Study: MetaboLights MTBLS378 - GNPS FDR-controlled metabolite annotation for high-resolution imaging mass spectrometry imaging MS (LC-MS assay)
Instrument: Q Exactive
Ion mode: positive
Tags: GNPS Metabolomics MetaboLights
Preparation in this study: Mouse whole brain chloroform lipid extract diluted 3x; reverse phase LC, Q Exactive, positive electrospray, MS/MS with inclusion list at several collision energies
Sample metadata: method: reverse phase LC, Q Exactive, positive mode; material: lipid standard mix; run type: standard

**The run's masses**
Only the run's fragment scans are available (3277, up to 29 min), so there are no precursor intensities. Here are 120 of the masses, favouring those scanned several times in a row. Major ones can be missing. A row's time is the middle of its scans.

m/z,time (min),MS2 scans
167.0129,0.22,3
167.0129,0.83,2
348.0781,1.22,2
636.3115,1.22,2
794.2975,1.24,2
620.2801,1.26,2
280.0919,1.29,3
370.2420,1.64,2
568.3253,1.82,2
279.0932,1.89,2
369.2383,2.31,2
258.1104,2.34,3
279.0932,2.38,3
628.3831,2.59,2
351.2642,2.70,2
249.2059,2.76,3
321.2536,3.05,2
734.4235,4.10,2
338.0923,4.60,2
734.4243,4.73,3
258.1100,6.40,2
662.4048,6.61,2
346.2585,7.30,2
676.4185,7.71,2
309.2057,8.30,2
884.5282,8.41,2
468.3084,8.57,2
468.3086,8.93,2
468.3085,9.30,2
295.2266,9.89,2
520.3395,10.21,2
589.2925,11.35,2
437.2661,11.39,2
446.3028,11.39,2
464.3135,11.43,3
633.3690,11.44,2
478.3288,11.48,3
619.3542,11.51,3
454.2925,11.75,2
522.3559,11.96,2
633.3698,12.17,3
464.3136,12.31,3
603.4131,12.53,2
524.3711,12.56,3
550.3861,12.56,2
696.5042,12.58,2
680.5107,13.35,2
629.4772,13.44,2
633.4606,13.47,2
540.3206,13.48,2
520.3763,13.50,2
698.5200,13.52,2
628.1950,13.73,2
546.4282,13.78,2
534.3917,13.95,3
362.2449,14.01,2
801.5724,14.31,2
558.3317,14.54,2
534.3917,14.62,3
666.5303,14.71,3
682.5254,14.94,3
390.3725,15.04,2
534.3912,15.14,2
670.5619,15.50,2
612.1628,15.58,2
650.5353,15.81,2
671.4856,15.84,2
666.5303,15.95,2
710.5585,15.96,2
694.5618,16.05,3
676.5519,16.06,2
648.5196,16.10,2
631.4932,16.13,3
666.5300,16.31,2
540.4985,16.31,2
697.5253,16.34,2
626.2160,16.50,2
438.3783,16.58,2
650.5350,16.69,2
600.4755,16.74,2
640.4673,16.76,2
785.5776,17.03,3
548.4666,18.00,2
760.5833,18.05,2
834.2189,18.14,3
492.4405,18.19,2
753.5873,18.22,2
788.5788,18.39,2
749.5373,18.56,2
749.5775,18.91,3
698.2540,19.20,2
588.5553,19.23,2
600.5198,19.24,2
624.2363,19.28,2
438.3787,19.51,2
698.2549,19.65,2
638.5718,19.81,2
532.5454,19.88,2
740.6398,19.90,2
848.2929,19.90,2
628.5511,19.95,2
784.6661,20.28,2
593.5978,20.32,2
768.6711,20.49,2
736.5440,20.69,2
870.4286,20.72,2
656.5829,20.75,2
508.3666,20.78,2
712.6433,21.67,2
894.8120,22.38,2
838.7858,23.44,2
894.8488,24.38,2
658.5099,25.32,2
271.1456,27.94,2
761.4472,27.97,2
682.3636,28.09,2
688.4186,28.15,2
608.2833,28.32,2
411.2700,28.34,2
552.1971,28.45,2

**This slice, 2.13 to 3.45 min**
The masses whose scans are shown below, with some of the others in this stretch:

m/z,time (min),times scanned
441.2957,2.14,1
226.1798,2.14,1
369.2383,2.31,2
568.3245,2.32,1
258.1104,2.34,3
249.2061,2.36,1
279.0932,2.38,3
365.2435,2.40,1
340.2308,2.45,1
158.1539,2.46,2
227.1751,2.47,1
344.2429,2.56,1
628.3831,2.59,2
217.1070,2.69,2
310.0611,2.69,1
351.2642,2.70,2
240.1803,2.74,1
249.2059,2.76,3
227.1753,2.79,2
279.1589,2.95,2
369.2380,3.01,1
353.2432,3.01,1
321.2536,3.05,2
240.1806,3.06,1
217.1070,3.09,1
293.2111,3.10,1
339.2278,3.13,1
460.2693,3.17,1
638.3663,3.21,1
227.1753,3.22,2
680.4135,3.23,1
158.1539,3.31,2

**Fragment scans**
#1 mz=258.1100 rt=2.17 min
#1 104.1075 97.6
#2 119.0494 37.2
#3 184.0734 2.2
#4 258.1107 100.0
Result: Ion formula C8H21NO6P+; adduct and structure open. Confidence 0.94. Class: Glycerophospholipids.
Assigned peaks: 258.1107 = precursor; 119.0494 = C8H7O+; 104.1075 = C5H14NO+

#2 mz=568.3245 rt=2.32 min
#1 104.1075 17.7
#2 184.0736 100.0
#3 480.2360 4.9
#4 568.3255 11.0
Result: A weak lead: PC 18:1;O2, C26H50NO10P, [M+H]+. Confidence 0.86.
Assigned peaks: 568.3255 = precursor; 480.2360 = C21H39NO9P+; 104.1075 = C5H14NO+

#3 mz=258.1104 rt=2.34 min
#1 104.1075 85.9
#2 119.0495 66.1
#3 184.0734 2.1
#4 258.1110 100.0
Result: Ion formula C8H21NO6P+; adduct and structure open. Confidence 0.98. Class: Glycerophospholipids.
Assigned peaks: 258.1110 = precursor; 119.0495 = C8H7O+; 104.1075 = C5H14NO+

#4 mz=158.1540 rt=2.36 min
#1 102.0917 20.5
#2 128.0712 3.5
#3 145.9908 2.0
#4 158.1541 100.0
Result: C9H20NO+; most likely C9H19NO as [M+H]+. No structure assigned. Confidence 0.91.
Assigned peaks: 158.1541 = precursor; 102.0917 = C5H12NO+

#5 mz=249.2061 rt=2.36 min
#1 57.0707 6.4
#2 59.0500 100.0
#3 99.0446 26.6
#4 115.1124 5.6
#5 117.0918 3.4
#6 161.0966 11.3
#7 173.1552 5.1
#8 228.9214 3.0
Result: C13H29O4+; most likely C13H28O4 as [M+H]+. No structure assigned. Confidence 0.96. Class: Organooxygen compounds.
Ranked candidates for C13H28O4 [M+H]+: Tri(propylene glycol) butyl ether, CCCCOCC(C)OCC(C)OCC(C)O 11%; 2-[2-(2-butoxypropoxy)propoxy]propan-1-ol, CCCCOC(C)COC(C)COC(C)CO 4%; 3-[3-(3-butoxypropoxy)propoxy]propan-1-ol, CCCCOCCCOCCCOCCCO 3%; something else 82%
Assigned peaks: 115.1124 = C7H15O+; 99.0446 = C5H7O2+; 59.0500 = C3H7O+; 57.0707 = C4H9+

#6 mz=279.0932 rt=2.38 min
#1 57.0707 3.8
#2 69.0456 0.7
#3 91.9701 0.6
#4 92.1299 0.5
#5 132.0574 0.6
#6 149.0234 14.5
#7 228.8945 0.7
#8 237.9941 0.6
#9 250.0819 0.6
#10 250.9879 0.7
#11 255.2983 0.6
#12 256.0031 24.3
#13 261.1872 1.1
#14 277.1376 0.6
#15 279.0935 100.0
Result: Ion formula probably C18H16OP+. This spectrum alone may not be enough to confirm it.

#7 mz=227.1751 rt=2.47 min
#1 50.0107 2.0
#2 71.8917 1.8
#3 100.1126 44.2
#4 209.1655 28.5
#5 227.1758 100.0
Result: C12H23N2O2+; most likely C12H22N2O2 as [M+H]+. No structure assigned. Confidence 0.88.
Assigned peaks: 227.1758 = precursor; 209.1655 = C12H21N2O+; 100.1126 = C6H14N+

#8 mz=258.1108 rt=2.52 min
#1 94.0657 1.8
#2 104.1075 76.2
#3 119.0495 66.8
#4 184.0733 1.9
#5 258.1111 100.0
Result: Ion formula C8H21NO6P+; adduct and structure open. Confidence 0.98. Class: Glycerophospholipids.
Assigned peaks: 258.1111 = precursor; 119.0495 = C8H7O+; 104.1075 = C5H14NO+

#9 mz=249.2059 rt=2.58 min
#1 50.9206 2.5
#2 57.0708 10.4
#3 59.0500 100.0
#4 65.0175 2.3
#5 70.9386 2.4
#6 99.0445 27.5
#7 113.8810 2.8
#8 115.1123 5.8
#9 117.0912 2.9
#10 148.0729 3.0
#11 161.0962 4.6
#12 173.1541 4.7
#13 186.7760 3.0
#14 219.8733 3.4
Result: C13H29O4+; most likely C13H28O4 as [M+H]+. No structure assigned. Confidence 0.96. Class: Organooxygen compounds.
Ranked candidates for C13H28O4 [M+H]+: Tri(propylene glycol) butyl ether, CCCCOCC(C)OCC(C)OCC(C)O 11%; 2-[2-(2-butoxypropoxy)propoxy]propan-1-ol, CCCCOC(C)COC(C)COC(C)CO 4%; 3-[3-(3-butoxypropoxy)propoxy]propan-1-ol, CCCCOCCCOCCCOCCCO 3%; something else 82%
Assigned peaks: 173.1541 = C10H21O2+; 115.1123 = C7H15O+; 99.0445 = C5H7O2+; 59.0500 = C3H7O+; 57.0708 = C4H9+

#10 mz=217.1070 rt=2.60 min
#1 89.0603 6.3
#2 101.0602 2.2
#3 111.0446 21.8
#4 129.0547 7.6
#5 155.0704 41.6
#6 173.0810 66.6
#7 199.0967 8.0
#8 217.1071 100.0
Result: Tentatively Lactone G (AA-DEG), O=C1CCCCC(=O)OCCOCCO1 (C10H16O5, [M+H]+). This scan alone may not settle the call. Confidence 0.58.
Ranked candidates for C10H16O5 [M+H]+: Lactone G (AA-DEG), O=C1CCCCC(=O)OCCOCCO1 58%; something else 42%
Assigned peaks: 217.1071 = precursor; 199.0967 = C10H15O4+; 173.0810 = C8H13O4+; 155.0704 = C8H11O3+; 129.0547 = C6H9O3+; 111.0446 = C6H7O2+; 89.0603 = C4H9O2+

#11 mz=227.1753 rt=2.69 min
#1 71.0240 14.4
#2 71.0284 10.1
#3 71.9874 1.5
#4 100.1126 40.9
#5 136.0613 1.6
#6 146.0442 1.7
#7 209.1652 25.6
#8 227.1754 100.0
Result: Ion formula C12H23N2O2+; adduct and structure open. Confidence 0.95.
Assigned peaks: 227.1754 = precursor; 209.1652 = C12H21N2O+; 100.1126 = C6H14N+; 71.0240 = C2H3N2O+

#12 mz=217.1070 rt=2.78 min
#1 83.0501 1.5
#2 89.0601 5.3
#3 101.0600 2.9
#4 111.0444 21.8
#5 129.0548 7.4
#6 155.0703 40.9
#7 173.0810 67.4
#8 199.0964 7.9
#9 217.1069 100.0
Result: Tentatively Lactone G (AA-DEG), O=C1CCCCC(=O)OCCOCCO1 (C10H16O5, [M+H]+). This scan alone may not settle the call. Confidence 0.58.
Ranked candidates for C10H16O5 [M+H]+: Lactone G (AA-DEG), O=C1CCCCC(=O)OCCOCCO1 58%; something else 42%
Assigned peaks: 217.1069 = precursor; 199.0964 = C10H15O4+; 173.0810 = C8H13O4+; 155.0703 = C8H11O3+; 129.0548 = C6H9O3+; 111.0444 = C6H7O2+; 101.0600 = C5H9O2+; 89.0601 = C4H9O2+

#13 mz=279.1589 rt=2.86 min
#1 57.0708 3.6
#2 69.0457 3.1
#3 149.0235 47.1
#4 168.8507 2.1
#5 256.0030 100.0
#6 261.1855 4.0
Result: Ion formula C16H23O4+; adduct and structure open.

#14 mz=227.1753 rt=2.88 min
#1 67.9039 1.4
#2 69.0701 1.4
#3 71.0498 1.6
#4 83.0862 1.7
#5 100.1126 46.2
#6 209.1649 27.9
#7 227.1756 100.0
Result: Ion formula C12H23N2O2+; adduct and structure open. Confidence 1.00.
Assigned peaks: 227.1756 = precursor; 209.1649 = C12H21N2O+; 100.1126 = C6H14N+

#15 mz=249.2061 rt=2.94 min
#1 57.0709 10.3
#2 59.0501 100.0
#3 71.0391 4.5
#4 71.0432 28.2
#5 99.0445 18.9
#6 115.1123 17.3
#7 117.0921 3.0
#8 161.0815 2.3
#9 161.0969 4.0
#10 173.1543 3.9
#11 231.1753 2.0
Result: C13H29O4+; most likely C13H28O4 as [M+H]+. No structure assigned. Confidence 0.95. Class: Organooxygen compounds.
Ranked candidates for C13H28O4 [M+H]+: Tri(propylene glycol) butyl ether, CCCCOCC(C)OCC(C)OCC(C)O 11%; 2-[2-(2-butoxypropoxy)propoxy]propan-1-ol, CCCCOC(C)COC(C)COC(C)CO 4%; 3-[3-(3-butoxypropoxy)propoxy]propan-1-ol, CCCCOCCCOCCCOCCCO 3%; something else 82%
Assigned peaks: 115.1123 = C7H15O+; 99.0445 = C5H7O2+; 59.0501 = C3H7O+; 57.0709 = C4H9+

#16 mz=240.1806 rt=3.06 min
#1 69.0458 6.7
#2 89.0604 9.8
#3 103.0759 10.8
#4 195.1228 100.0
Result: C10H26NO5+; most likely C10H22O5 as [M+NH4]+. No structure assigned. Confidence 0.77.
Ranked candidates for C10H22O5 [M+NH4]+: 3,6,9,12-Tetraoxatetradecan-1-ol, CCOCCOCCOCCOCCO 20%; Tetraglyme, COCCOCCOCCOCCOC 5%; something else 75%
Assigned peaks: 195.1228 = C8H19O5+; 103.0759 = C5H11O2+; 89.0604 = C4H9O2+

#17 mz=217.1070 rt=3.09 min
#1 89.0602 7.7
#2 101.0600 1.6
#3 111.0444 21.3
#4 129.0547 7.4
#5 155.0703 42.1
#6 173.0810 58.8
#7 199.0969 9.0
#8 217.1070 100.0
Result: Tentatively Lactone G (AA-DEG), O=C1CCCCC(=O)OCCOCCO1 (C10H16O5, [M+H]+). This scan alone may not settle the call. Confidence 0.58.
Ranked candidates for C10H16O5 [M+H]+: Lactone G (AA-DEG), O=C1CCCCC(=O)OCCOCCO1 58%; something else 42%
Assigned peaks: 217.1070 = precursor; 199.0969 = C10H15O4+; 173.0810 = C8H13O4+; 155.0703 = C8H11O3+; 129.0547 = C6H9O3+; 111.0444 = C6H7O2+; 89.0602 = C4H9O2+

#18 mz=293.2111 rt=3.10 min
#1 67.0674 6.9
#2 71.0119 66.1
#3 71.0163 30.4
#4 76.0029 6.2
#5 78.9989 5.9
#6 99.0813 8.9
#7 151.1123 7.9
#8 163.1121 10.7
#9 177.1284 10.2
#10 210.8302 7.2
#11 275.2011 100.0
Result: Mass differences fit H2O to 275.2011. By mass alone: 163.1121 C11H15O+, 151.1123 C10H15O+.

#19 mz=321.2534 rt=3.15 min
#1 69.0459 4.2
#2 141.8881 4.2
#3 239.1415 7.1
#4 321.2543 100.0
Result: Ion formula probably C19H33N2O2+.

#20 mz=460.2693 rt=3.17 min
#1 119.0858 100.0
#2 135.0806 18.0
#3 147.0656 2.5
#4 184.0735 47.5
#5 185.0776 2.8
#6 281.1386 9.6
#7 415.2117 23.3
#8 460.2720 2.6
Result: Formula candidates: C26H38NO6+, score 0.88. Under C26H38NO6+: fragment formulas: 415.2117 C24H31O6+, 281.1386 C15H21O5+, 135.0806 C9H11O+, 119.0858 C9H11+. Mass differences fit C2H7N to 415.2117.

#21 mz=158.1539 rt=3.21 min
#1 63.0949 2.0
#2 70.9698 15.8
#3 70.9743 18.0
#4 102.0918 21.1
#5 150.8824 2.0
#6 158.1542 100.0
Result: C9H20NO+; most likely C9H19NO as [M+H]+. No structure assigned.

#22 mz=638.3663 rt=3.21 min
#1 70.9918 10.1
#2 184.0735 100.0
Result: Formula candidates: C30H57NO11P+, score 0.48.

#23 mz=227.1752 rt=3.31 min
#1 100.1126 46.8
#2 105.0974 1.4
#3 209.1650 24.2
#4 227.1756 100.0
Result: C12H23N2O2+; most likely C12H22N2O2 as [M+H]+. No structure assigned. Confidence 0.89.
Assigned peaks: 227.1756 = precursor; 209.1650 = C12H21N2O+; 100.1126 = C6H14N+

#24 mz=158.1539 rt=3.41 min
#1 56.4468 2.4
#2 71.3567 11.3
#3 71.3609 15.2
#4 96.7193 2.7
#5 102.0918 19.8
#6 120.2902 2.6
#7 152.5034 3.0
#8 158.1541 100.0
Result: Ion formula C9H20NO+; adduct and structure open. This scan alone may not settle the call.

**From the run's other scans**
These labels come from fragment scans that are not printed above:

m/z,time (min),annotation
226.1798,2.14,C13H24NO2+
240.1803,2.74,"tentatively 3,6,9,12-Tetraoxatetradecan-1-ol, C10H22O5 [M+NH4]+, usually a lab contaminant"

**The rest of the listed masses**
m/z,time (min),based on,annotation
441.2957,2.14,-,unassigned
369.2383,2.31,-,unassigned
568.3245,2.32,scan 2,"tentatively PC 18:1;O2, C26H50NO10P [M+H]+"
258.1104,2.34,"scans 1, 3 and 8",C8H21NO6P+
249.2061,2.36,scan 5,probably C13H28O4 [M+H]+
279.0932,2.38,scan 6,tentatively C18H16OP+
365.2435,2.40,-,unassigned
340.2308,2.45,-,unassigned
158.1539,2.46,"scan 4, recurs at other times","probably C9H19NO [M+H]+ (perhaps background, or a peak's tail)"
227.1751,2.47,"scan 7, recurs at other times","probably C12H22N2O2 [M+H]+ (perhaps background, or a peak's tail)"
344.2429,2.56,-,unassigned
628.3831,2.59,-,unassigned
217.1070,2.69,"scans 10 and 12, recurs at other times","tentatively Lactone G (AA-DEG), C10H16O5 [M+H]+, usually a lab contaminant (perhaps background, or a peak's tail)"
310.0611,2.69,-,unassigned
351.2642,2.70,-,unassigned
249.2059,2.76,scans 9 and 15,probably C13H28O4 [M+H]+
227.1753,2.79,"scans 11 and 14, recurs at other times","C12H23N2O2+ (perhaps background, or a peak's tail)"
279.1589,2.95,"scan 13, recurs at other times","probably C16H23O4+ (perhaps background, or a peak's tail)"
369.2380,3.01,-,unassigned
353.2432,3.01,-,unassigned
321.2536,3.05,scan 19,tentatively C19H33N2O2+
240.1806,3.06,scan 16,probably C10H22O5 [M+NH4]+
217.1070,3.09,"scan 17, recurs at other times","tentatively Lactone G (AA-DEG), C10H16O5 [M+H]+, usually a lab contaminant (perhaps background, or a peak's tail)"
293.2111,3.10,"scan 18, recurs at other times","unassigned (perhaps background, or a peak's tail)"
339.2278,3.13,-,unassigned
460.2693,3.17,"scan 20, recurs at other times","unassigned (perhaps background, or a peak's tail)"
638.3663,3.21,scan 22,unassigned
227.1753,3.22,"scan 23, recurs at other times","probably C12H22N2O2 [M+H]+ (perhaps background, or a peak's tail)"
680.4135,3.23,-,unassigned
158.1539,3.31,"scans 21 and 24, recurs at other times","probably C9H19NO [M+H]+ (perhaps background, or a peak's tail)"